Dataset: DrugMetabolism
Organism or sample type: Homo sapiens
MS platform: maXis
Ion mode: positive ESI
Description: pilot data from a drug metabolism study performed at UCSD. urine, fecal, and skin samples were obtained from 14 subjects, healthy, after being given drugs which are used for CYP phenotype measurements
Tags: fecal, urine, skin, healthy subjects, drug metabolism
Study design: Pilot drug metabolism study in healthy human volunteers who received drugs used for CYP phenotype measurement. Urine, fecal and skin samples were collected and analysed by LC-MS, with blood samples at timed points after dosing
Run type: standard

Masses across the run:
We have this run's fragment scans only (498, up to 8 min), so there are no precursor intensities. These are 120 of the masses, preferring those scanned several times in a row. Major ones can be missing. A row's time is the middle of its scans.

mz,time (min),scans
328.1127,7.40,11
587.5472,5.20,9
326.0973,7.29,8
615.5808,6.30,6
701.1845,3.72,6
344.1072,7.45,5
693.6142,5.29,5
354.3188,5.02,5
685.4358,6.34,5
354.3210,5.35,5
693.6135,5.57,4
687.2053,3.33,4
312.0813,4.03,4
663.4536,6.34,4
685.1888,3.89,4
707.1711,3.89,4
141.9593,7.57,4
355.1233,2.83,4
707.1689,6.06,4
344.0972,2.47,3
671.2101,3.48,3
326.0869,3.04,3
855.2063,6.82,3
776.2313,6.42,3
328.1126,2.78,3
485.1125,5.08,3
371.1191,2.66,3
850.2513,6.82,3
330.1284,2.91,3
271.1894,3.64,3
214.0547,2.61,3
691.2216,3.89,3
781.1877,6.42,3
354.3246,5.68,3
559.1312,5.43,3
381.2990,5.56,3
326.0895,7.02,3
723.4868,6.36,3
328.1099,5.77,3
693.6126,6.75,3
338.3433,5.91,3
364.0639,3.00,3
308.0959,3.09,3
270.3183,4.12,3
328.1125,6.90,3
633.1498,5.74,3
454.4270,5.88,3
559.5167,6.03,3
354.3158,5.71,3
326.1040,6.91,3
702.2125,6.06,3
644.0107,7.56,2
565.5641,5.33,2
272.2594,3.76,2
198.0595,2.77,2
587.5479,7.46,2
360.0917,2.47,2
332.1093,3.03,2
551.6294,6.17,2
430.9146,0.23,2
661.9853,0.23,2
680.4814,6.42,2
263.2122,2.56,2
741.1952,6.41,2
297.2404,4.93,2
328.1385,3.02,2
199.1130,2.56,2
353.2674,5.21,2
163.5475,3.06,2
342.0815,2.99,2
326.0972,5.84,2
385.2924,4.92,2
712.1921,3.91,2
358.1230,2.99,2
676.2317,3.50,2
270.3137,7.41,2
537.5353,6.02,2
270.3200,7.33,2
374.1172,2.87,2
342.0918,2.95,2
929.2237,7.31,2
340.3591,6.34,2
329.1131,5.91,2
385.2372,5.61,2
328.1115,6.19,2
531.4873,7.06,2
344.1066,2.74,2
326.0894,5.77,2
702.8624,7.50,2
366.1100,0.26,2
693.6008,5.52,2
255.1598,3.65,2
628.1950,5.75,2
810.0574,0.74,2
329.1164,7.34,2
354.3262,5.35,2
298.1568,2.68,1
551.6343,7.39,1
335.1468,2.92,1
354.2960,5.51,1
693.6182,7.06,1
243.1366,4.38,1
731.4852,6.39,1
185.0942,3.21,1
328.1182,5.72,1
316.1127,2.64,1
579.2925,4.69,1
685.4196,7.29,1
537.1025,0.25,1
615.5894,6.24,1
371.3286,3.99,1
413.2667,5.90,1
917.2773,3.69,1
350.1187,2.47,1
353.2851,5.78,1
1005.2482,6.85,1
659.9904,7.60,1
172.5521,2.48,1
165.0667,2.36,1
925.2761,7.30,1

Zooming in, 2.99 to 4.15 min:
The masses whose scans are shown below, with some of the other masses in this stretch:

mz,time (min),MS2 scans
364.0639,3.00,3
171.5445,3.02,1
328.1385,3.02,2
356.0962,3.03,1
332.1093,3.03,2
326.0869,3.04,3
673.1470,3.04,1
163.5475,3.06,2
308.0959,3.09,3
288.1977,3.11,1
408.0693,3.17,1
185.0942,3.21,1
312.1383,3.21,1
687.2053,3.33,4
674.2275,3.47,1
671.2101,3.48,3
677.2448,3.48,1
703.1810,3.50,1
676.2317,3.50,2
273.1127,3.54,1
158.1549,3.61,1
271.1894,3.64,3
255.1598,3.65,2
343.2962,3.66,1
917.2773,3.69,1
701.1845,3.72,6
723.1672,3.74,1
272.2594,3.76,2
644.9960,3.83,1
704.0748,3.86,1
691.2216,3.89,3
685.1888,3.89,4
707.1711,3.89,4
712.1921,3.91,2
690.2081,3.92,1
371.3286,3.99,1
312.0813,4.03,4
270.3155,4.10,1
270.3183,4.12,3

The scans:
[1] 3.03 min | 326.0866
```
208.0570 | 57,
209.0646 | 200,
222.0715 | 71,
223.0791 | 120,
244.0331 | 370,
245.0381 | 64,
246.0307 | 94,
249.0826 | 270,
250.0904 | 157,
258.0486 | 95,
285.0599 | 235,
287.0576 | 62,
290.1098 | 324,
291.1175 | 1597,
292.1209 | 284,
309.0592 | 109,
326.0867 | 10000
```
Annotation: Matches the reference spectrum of Midazolam. Formula C18H13ClFN3, ion [M+H]+, structure Cc1ncc2n1-c1ccc(Cl)cc1C(c1ccccc1F)=NC2.
Peak formulas, by exact mass:
326.0867: C18H14ClFN3+ precursor
309.0592: C18H11ClFN2+ (NH3 lost)
290.1098: C18H13FN3+ (HCl lost)
285.0599: C16H11ClFN2+ (C2H3N lost)
258.0486: C15H10ClFN+ (C3H4N2 lost)
249.0826: C16H10FN2+ (C2H4ClN lost)
244.0331: C14H8ClFN+ (C4H6N2 lost)
222.0715: C15H9FN+

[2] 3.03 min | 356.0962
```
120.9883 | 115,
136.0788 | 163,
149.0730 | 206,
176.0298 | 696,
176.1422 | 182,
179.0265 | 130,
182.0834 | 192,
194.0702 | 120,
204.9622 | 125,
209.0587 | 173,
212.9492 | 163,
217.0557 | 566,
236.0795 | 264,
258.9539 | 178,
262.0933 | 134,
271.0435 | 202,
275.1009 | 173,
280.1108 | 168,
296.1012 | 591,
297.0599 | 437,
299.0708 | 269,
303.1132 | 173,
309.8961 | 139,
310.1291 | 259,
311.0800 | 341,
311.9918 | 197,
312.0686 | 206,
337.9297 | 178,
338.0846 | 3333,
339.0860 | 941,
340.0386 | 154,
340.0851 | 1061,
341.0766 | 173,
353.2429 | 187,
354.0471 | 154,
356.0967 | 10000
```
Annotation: Likely formula C19H15ClFN3O ([M+H]+, ion C19H16ClFN3O+).
Peak formulas, by exact mass:
356.0967: C19H16ClFN3O+ precursor
338.0846: C19H14ClFN3+ (H2O lost)
312.0686: C17H12ClFN3+ (C2H4O lost)
299.0708: C17H13ClFN2+ (C2H3NO lost)
297.0599: C17H11ClFN2+ (C2H5NO lost)
280.1108: C18H15FNO+ (CHClN2 lost)
271.0435: C15H9ClFN2+ (C4H7NO lost)
236.0795: C14H10N3O+
Possible structures for C19H15ClFN3O [M+H]+ (probability):
Cc1nc(CO)c2n1-c1ccc(Cl)cc1C(c1ccccc1F)=NC2 (0.15)
Cc1c(CO)nc2n1-c1ccc(Cl)cc1C(c1ccccc1F)=NC2 (0.10)
none of these (0.75)

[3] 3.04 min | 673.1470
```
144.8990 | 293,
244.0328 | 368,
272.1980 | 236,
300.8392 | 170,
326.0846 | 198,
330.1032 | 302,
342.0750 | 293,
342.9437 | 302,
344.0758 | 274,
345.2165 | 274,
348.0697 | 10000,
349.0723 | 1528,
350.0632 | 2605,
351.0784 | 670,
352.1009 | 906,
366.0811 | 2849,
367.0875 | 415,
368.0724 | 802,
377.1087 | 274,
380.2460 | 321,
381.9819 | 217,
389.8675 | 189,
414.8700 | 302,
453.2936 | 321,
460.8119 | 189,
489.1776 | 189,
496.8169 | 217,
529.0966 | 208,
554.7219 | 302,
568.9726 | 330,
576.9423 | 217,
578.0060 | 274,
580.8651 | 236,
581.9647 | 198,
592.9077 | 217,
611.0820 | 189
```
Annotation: Appears at about the same time as scan 1, and together they fit one molecule, C18H13ClFN3, as [M+H]+ there and [2M+Na]+ here. Midazolam, Cc1ncc2n1-c1ccc(Cl)cc1C(c1ccccc1F)=NC2; C18H13ClFN3, [2M+Na]+. No standard was run. Likely class: Benzodiazepines. Another ion of the same compound would help confirm this.

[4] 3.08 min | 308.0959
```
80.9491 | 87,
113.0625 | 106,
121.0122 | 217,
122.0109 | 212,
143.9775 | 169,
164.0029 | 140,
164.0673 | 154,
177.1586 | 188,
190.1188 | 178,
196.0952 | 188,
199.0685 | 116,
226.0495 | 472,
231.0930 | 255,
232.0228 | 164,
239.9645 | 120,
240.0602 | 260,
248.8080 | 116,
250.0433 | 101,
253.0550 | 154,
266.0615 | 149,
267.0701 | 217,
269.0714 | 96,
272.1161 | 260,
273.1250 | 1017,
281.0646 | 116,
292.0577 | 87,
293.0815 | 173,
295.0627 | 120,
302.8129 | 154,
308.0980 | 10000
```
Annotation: Best ion formula, uncertain: C15H16ClFN3O+.
Peak formulas, by exact mass:
308.0980: C15H16ClFN3O+ precursor
272.1161: C15H15FN3O+ (HCl lost)
267.0701: C13H13ClFN2O+ (C2H3N lost)
253.0550: C12H11ClFN2O+ (C3H5N lost)
250.0433: C13H10ClFNO+ (C2H6N2 lost)
199.0685: C11H13ClF+
164.0029: C4H4ClFN3O+

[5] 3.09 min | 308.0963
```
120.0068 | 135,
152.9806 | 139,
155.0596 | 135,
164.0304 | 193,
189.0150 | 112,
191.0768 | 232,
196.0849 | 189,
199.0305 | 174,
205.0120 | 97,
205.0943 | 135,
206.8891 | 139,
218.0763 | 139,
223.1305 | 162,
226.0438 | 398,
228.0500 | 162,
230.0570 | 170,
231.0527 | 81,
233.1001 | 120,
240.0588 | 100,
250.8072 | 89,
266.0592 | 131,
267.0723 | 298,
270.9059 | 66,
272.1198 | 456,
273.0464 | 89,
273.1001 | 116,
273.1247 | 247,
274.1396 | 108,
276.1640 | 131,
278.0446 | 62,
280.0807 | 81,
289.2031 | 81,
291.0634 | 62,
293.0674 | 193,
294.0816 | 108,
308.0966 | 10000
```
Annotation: Best ion formula, uncertain: C18H15ClN3+.

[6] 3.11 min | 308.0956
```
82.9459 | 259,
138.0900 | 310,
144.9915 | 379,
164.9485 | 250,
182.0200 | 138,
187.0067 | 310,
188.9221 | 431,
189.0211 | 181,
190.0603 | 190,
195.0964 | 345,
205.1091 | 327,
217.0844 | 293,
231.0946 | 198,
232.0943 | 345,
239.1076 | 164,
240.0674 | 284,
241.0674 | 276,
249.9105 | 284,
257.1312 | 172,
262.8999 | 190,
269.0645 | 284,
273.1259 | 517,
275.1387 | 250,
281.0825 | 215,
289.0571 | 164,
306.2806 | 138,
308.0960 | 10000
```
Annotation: Best ion formula, uncertain: C18H15ClN3+. A better scan would help confirm this.

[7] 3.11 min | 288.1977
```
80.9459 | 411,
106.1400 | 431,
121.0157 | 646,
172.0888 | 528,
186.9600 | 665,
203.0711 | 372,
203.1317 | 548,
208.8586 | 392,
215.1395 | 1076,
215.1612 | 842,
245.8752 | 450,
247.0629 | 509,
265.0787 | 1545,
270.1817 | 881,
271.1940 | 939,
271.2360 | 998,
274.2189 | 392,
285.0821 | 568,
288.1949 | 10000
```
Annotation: Best ion formula, uncertain: C18H26NO2+. A better scan would help confirm this.

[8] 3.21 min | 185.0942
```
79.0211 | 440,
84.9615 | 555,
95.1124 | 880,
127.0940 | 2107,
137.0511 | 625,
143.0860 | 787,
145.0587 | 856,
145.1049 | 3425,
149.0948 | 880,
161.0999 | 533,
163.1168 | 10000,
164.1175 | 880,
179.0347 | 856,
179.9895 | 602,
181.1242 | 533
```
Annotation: Best ion formula, uncertain: C11H14NaO+. Another ion of the same compound would help confirm this. Some main peaks are unassigned, so the spectrum may be mixed.

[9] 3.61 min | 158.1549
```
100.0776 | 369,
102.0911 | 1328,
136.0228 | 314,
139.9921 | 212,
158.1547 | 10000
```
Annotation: Best ion formula, uncertain: C9H20NO+.
Peak formulas, by exact mass:
158.1547: C9H20NO+ precursor
102.0911: C5H12NO+ (C4H8 lost)

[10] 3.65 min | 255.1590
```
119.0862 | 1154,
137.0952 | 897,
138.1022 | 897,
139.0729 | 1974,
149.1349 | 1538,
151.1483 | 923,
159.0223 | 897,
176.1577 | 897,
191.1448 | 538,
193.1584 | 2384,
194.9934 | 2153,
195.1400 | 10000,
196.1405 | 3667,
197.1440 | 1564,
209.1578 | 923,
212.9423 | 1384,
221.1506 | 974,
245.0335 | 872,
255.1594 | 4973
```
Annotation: The ion is C14H23O4+. A better scan would help confirm this. Some main peaks are unassigned, so the spectrum may be mixed.

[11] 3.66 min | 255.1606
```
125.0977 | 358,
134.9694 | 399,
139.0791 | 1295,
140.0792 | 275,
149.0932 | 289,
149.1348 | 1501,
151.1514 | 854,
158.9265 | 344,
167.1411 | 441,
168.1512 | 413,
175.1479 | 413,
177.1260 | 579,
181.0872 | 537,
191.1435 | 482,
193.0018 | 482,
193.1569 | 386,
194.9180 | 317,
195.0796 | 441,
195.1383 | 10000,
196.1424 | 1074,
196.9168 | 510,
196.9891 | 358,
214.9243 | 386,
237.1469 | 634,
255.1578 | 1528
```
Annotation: Likely formula C14H22O4 ([M+H]+, ion C14H23O4+). A better scan would help confirm this.
Peak formulas, by exact mass:
255.1578: C14H23O4+ precursor
237.1469: C14H21O3+ (H2O lost)
195.1383: C12H19O2+ (C2H4O2 lost)
191.1435: C13H19O+ (CH2O2 + H2O lost)
177.1260: C12H17O+ (C2H6O3 lost)
175.1479: C13H19+ (CH4O4 lost)
167.1411: C11H19O+ (C3H4O3 lost)

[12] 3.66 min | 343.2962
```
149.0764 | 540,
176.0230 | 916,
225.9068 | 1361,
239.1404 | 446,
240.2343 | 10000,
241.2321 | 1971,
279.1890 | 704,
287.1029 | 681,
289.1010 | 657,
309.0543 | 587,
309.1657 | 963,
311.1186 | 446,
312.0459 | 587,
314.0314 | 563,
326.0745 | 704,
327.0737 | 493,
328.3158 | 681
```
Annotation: Best ion formula, uncertain: C19H39N2O3+.

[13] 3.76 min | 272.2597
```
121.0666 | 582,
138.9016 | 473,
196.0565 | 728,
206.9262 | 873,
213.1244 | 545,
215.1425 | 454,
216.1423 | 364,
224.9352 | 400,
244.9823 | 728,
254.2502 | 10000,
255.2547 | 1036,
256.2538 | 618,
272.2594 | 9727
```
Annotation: The ion is C16H34NO2+. A better scan would help confirm this.

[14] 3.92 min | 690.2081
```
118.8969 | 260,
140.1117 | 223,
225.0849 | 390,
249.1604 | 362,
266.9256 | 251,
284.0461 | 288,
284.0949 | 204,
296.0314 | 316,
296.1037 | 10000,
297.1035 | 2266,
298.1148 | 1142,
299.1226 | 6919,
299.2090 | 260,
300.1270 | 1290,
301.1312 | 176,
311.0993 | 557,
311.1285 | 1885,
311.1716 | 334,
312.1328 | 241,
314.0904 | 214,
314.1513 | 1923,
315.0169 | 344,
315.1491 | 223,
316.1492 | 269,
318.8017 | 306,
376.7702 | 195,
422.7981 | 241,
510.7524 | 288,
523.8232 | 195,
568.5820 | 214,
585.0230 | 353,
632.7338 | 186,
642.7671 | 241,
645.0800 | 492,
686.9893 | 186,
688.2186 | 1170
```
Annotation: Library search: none. Formula candidates: C32H36NO16+ 0.08.

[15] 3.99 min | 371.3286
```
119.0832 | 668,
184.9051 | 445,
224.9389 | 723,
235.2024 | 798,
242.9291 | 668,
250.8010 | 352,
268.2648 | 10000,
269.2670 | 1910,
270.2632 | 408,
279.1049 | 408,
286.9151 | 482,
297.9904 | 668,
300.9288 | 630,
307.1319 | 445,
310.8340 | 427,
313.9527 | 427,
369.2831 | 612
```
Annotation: The ion is C21H43N2O3+. A better scan would help confirm this.
Peak formulas, by exact mass:
268.2648: C17H34NO+
235.2024: C11H27N2O3+

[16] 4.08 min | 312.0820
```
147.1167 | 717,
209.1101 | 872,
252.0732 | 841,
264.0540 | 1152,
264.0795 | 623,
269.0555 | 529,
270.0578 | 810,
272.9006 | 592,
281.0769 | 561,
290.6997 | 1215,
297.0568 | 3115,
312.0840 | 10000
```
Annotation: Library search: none. No confident formula. Mass differences fit CH4S to 264.0795.

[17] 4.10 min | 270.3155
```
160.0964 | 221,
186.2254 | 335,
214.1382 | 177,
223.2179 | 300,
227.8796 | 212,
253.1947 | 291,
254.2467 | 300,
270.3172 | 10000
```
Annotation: Best ion formula, uncertain: C18H40N+.

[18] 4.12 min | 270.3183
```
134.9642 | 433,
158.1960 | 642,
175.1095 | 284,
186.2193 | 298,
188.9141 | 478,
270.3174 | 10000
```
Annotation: The ion is C18H40N+. A better scan would help confirm this.

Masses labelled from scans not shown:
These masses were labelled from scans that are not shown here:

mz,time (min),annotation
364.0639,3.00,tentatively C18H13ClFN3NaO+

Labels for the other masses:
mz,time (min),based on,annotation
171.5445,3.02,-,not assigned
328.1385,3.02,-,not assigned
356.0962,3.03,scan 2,probably C19H15ClFN3O [M+H]+
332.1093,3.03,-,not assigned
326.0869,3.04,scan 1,"putatively Midazolam, C18H13ClFN3 [M+H]+"
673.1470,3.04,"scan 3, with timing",probably [2M+Na]+ of the molecule that gives 326.0869 (putatively Midazolam)
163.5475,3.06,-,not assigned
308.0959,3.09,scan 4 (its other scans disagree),tentatively C15H16ClFN3O+
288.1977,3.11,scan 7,tentatively C18H26NO2+
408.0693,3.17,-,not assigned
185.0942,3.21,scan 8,tentatively C11H14NaO+ (the spectrum may be mixed)
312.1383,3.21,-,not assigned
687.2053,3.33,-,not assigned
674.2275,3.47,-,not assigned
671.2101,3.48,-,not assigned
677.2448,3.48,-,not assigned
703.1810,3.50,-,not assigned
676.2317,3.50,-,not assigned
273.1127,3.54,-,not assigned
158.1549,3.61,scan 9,tentatively C9H20NO+
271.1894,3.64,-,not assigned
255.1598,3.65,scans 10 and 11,probably C14H22O4 [M+H]+
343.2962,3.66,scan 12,tentatively C19H39N2O3+
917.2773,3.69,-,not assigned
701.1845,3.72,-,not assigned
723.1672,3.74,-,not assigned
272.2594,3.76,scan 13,probably C16H34NO2+
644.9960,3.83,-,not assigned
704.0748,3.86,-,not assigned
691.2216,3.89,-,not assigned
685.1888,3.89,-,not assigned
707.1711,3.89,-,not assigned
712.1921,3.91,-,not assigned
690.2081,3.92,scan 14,not assigned
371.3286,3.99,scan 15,probably C21H43N2O3+
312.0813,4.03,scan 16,not assigned
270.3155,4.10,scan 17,tentatively C18H40N+
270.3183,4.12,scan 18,probably C18H40N+

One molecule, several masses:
- At 3.04 min, 2 masses probably come from one molecule, putatively Midazolam (C18H13ClFN3): 326.0869 [M+H]+ and 673.1470 [2M+Na]+.